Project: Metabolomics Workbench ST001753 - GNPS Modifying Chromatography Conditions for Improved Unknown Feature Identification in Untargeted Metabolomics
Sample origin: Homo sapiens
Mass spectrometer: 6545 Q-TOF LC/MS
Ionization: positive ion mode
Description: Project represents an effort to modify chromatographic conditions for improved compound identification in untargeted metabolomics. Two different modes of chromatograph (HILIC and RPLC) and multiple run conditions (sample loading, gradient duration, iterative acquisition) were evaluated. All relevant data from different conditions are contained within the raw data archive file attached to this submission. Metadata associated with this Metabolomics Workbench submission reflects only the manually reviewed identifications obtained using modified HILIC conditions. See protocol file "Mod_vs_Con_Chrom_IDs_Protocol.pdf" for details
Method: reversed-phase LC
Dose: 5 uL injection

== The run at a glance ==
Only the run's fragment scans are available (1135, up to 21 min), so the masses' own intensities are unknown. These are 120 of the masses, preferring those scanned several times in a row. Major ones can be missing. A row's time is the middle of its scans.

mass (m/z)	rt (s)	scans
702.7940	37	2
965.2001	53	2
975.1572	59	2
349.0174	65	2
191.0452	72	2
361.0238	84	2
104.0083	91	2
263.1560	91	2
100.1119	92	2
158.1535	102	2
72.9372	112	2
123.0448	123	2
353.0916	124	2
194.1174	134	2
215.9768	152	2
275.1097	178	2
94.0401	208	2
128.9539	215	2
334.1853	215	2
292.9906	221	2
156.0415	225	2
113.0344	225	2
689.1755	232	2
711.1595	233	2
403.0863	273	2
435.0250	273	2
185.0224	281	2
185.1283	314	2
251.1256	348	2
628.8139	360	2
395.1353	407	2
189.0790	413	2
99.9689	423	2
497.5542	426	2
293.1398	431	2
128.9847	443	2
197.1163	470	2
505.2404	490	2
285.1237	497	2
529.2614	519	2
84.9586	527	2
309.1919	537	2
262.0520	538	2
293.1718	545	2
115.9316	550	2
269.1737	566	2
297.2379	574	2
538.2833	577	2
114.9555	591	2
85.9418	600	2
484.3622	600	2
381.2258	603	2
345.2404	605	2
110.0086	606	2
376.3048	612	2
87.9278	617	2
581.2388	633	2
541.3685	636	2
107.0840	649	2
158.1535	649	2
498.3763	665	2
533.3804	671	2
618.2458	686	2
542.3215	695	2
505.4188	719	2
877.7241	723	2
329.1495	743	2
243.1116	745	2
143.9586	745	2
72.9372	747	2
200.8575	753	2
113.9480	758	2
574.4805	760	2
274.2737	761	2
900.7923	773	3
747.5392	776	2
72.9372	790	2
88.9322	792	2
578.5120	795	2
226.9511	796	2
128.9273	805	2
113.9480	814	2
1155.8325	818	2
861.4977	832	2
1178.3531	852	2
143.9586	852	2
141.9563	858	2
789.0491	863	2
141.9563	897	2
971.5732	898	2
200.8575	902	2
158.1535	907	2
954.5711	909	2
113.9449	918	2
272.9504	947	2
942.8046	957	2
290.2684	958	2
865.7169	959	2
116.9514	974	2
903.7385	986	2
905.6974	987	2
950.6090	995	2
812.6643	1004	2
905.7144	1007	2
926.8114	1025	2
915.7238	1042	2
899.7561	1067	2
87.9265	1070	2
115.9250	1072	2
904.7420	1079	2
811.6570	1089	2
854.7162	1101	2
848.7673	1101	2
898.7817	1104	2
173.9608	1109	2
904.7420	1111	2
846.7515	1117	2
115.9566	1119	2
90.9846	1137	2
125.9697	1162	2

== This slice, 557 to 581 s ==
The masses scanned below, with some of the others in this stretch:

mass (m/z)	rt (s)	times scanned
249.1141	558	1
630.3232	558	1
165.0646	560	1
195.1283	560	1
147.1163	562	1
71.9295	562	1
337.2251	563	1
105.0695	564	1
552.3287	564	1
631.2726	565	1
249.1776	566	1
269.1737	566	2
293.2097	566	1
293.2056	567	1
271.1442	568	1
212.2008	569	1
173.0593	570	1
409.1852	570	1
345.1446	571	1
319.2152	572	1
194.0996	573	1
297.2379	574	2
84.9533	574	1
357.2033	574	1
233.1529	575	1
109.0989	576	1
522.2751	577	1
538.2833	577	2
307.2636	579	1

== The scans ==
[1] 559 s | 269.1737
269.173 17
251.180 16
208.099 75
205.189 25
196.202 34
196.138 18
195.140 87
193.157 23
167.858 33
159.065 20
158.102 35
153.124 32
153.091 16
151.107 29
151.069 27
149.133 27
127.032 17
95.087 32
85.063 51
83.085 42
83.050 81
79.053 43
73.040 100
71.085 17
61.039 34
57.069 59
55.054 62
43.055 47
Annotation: Fragments with one fitting formula: 149.133 C11H17+, 95.087 C7H11+, 83.085 C6H11+, 83.050 C5H7O+, 71.085 C5H11+, 57.069 C4H9+, 55.054 C4H7+, 43.055 C3H7+.

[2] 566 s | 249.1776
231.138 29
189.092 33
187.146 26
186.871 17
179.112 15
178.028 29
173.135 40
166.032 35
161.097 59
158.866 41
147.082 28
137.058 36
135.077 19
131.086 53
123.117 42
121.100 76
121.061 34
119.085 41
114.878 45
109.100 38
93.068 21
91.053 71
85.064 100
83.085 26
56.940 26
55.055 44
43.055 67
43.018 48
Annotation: Fragments with one fitting formula: 43.055 C3H7+, 43.018 C2H3O+.

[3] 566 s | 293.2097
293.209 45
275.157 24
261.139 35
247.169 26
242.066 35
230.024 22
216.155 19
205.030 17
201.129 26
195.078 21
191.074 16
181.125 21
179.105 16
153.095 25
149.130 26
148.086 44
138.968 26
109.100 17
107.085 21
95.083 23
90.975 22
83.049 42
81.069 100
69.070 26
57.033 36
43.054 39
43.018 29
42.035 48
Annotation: Fragments with one fitting formula: 107.085 C8H11+, 81.069 C6H9+, 69.070 C5H9+, 57.033 C3H5O+, 43.054 C3H7+, 43.018 C2H3O+, 42.035 C2H4N+.

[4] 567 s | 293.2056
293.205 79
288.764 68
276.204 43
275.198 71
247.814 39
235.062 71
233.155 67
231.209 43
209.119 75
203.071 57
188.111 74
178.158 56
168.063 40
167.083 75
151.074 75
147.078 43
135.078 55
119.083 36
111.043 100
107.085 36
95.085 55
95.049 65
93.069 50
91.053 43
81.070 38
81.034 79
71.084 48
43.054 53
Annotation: Fragments with one fitting formula: 107.085 C8H11+, 95.085 C7H11+, 81.070 C6H9+, 81.034 C5H5O+, 43.054 C3H7+.

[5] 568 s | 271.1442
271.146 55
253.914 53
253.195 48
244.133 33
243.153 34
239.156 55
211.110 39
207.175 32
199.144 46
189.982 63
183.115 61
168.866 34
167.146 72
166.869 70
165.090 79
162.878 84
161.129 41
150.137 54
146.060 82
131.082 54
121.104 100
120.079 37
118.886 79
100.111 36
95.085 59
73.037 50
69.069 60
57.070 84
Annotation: Mass differences fit HCN to 244.133. Fragments with one fitting formula: 100.111 C6H14N+, 95.085 C7H11+, 69.069 C5H9+, 57.070 C4H9+.

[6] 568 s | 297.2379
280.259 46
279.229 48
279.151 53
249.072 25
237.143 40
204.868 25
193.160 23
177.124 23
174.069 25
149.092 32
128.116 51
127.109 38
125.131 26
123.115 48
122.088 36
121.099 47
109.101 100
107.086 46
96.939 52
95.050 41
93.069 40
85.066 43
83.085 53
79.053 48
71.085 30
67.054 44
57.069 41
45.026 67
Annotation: Fragments with one fitting formula: 109.101 C8H13+, 107.086 C8H11+, 95.050 C6H7O+, 85.066 C5H9O+, 83.085 C6H11+, 71.085 C5H11+, 67.054 C5H7+, 57.069 C4H9+.

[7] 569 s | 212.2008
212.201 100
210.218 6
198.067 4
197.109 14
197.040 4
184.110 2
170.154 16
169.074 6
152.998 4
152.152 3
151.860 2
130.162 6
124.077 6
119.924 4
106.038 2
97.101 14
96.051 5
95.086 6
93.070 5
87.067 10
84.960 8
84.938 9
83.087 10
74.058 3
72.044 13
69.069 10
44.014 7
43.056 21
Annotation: Composition C13H26NO+; not identified further.

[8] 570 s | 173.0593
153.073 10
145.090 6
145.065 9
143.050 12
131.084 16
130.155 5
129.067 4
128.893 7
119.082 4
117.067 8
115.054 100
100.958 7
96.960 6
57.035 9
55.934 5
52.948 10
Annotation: Ion C11H9O2+, likely [M+H]+ of C11H8O2; structure open.
Chance of each structure for C11H8O2 [M+H]+:
- 0.11 2,3-Methylenedioxynaphthalene, c1ccc2cc3c(cc2c1)OCO3
- 0.89 none of these
Annotated peaks:
- 57.035 C3H5O+
- 115.054 C9H7+ (loss of C2H2O2)
- 143.050 C10H7O+ (loss of CH2O)
- 145.065 C10H9O+ (loss of CO)

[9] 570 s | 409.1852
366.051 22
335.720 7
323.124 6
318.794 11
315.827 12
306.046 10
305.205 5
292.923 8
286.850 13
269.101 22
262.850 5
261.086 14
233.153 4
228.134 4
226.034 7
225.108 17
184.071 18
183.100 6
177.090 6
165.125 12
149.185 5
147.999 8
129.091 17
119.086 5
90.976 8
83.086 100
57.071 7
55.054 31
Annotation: Fragments with one fitting formula: 129.091 C7H13O2+, 119.086 C9H11+, 83.086 C6H11+, 57.071 C4H9+, 55.054 C4H7+.

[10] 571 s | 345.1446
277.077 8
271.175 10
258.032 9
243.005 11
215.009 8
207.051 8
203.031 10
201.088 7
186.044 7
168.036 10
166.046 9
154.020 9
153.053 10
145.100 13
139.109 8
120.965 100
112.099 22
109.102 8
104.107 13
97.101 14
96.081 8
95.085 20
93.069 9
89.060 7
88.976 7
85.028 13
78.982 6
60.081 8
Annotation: Fragments with one fitting formula: 145.100 C11H13+, 109.102 C8H13+, 104.107 C5H14NO+, 97.101 C7H13+, 96.081 C6H10N+, 95.085 C7H11+, 93.069 C7H9+, 89.060 C4H9O2+, 60.081 C3H10N+.

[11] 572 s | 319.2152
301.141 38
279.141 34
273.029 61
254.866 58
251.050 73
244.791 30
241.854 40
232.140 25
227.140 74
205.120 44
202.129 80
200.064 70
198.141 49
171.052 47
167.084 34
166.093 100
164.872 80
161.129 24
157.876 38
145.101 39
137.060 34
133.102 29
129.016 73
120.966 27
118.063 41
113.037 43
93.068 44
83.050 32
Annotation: Fragments with one fitting formula: 145.101 C11H13+, 133.102 C10H13+, 83.050 C5H7O+.

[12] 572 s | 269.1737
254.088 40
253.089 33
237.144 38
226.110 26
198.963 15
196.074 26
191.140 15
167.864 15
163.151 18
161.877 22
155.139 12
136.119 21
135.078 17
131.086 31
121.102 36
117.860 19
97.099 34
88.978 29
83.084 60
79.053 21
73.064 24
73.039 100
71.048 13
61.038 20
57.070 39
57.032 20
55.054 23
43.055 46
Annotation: Fragments with one fitting formula: 121.102 C9H13+, 83.084 C6H11+, 57.070 C4H9+, 57.032 C3H5O+, 55.054 C4H7+, 43.055 C3H7+.

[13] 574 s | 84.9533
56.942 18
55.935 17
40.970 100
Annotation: Likely inorganic or metal-containing ion.

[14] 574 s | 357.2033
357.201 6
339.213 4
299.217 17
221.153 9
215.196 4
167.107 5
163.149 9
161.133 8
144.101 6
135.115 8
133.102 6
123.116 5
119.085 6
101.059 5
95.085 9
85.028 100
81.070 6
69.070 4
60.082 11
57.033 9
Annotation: Best ion formula, uncertain: C20H30NaO4+. This ion alone may not settle the call.
Annotated peaks:
- 57.033 C3H5O+
- 69.070 C5H9+
- 81.070 C6H9+
- 85.028 C4H5O2+
- 95.085 C7H11+
- 101.059 C5H9O2+
- 119.085 C9H11+
- 123.116 C9H15+
- 133.102 C10H13+
- 161.133 C12H17+
- 163.149 C12H19+
- 167.107 C10H15O2+
- 357.201 C20H30NaO4+ precursor

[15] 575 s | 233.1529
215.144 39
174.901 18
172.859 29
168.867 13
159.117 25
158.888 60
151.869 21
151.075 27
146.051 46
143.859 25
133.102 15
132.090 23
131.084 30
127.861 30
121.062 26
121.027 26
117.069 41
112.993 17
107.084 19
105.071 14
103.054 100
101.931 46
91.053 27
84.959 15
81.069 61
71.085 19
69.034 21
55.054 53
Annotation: Best ion formula, uncertain: C15H21O2+.

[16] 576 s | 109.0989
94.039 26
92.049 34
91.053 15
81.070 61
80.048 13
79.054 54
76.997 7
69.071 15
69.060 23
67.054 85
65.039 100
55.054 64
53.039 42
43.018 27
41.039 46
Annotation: Best ion formula, uncertain: C6H14Na+. Some main peaks are unassigned, so the spectrum may be mixed.

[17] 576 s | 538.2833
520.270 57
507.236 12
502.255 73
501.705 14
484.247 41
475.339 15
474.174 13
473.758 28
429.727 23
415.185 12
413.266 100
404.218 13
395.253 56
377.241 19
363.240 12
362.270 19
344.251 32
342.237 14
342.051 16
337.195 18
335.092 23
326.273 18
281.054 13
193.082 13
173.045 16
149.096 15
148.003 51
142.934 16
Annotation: Ion C26H45NNaO7S+, likely [M+Na]+ of C26H45NO7S; structure open. Class: Steroids and steroid derivatives.
Chance of each structure for C26H45NO7S [M+Na]+:
- 0.09 CC(CCC(=O)NCCS(=O)(=O)O)C1CCC2C3(O)CCC4CC(O)CCC4(C)C3CC(O)C12C
- 0.04 CC(CCC(=O)NCCS(=O)(=O)O)C1CCC2C3CC(O)C4CC(O)CCC4(C)C3CC(O)C12C
- 0.87 none of these
Annotated peaks:
- 149.096 C10H13O+
- 173.045 C7H9O5+
- 335.092 C15H20NaO5S+
- 413.266 C24H38NaO4+
- 507.236 C25H40NaO7S+ (loss of CH5N)
- 520.270 C26H43NNaO6S+ (loss of H2O)

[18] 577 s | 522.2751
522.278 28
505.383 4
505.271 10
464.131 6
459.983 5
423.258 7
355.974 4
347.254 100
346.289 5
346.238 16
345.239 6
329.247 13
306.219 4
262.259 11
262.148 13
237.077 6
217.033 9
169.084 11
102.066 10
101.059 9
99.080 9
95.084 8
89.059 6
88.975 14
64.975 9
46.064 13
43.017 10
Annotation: Fragments with one fitting formula: 89.059 C4H9O2+, 46.064 C2H8N+, 43.017 C2H3O+.

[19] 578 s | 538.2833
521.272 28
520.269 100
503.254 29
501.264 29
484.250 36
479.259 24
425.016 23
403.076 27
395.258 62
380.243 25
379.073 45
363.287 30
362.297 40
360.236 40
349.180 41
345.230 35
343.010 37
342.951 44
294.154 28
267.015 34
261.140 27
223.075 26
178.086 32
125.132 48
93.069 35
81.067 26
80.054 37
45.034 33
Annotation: Tentatively Taurocholic acid, CC(CCC(=O)NCCS(=O)(=O)O)C1CCC2C3C(O)CC4CC(O)CCC4(C)C3CC(O)C12C or a related isomer (C26H45NO7S, [M+Na]+). Class: Steroids and steroid derivatives. This scan alone may not settle the call.
Annotated peaks:
- 45.034 C2H5O+
- 93.069 C7H9+
- 125.132 C9H17+
- 178.086 C10H12NO2+
- 349.180 C18H30NaO3S+
- 520.269 C26H43NNaO6S+ (loss of H2O)

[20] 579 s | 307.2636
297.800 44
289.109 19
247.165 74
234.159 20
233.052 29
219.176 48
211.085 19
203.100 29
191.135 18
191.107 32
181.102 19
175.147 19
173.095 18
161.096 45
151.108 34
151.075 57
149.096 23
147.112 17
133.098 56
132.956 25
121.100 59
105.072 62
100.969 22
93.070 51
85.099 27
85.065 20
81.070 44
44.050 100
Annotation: Best ion formula, uncertain: C20H35O2+. Some main peaks are unassigned, so the spectrum may be mixed.

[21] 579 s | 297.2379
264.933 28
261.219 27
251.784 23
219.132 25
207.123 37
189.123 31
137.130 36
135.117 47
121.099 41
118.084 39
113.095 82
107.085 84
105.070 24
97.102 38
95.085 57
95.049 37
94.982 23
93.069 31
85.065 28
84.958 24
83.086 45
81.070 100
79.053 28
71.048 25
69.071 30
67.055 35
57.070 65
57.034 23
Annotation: Fragments with one fitting formula: 135.117 C10H15+, 95.085 C7H11+, 85.065 C5H9O+, 83.086 C6H11+, 81.070 C6H9+, 69.071 C5H9+, 67.055 C5H7+, 57.070 C4H9+, 57.034 C3H5O+.

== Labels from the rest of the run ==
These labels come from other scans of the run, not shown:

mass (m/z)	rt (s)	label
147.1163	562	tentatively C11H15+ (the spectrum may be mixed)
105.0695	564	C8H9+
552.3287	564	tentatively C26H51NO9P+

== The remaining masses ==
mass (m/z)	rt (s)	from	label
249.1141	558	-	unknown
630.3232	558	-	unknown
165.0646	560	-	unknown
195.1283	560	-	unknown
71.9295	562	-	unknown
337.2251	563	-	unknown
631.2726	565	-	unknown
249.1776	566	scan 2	unknown
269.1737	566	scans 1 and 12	unknown
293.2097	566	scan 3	unknown
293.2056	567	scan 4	unknown
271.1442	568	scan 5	unknown
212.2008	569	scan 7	probably C13H26NO+
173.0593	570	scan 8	probably C11H8O2 [M+H]+
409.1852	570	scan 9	unknown
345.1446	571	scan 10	unknown
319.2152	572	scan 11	unknown
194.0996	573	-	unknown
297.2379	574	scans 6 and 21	unknown
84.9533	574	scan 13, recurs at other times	probably an inorganic or metal-containing ion (perhaps background, or a peak's tail)
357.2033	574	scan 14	tentatively C20H30NaO4+
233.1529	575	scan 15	tentatively C15H21O2+
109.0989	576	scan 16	tentatively C6H14Na+ (the spectrum may be mixed)
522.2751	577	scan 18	unknown
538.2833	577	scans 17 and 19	tentatively Taurocholic acid or an isomer, C26H45NO7S [M+Na]+
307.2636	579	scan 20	tentatively C20H35O2+ (the spectrum may be mixed)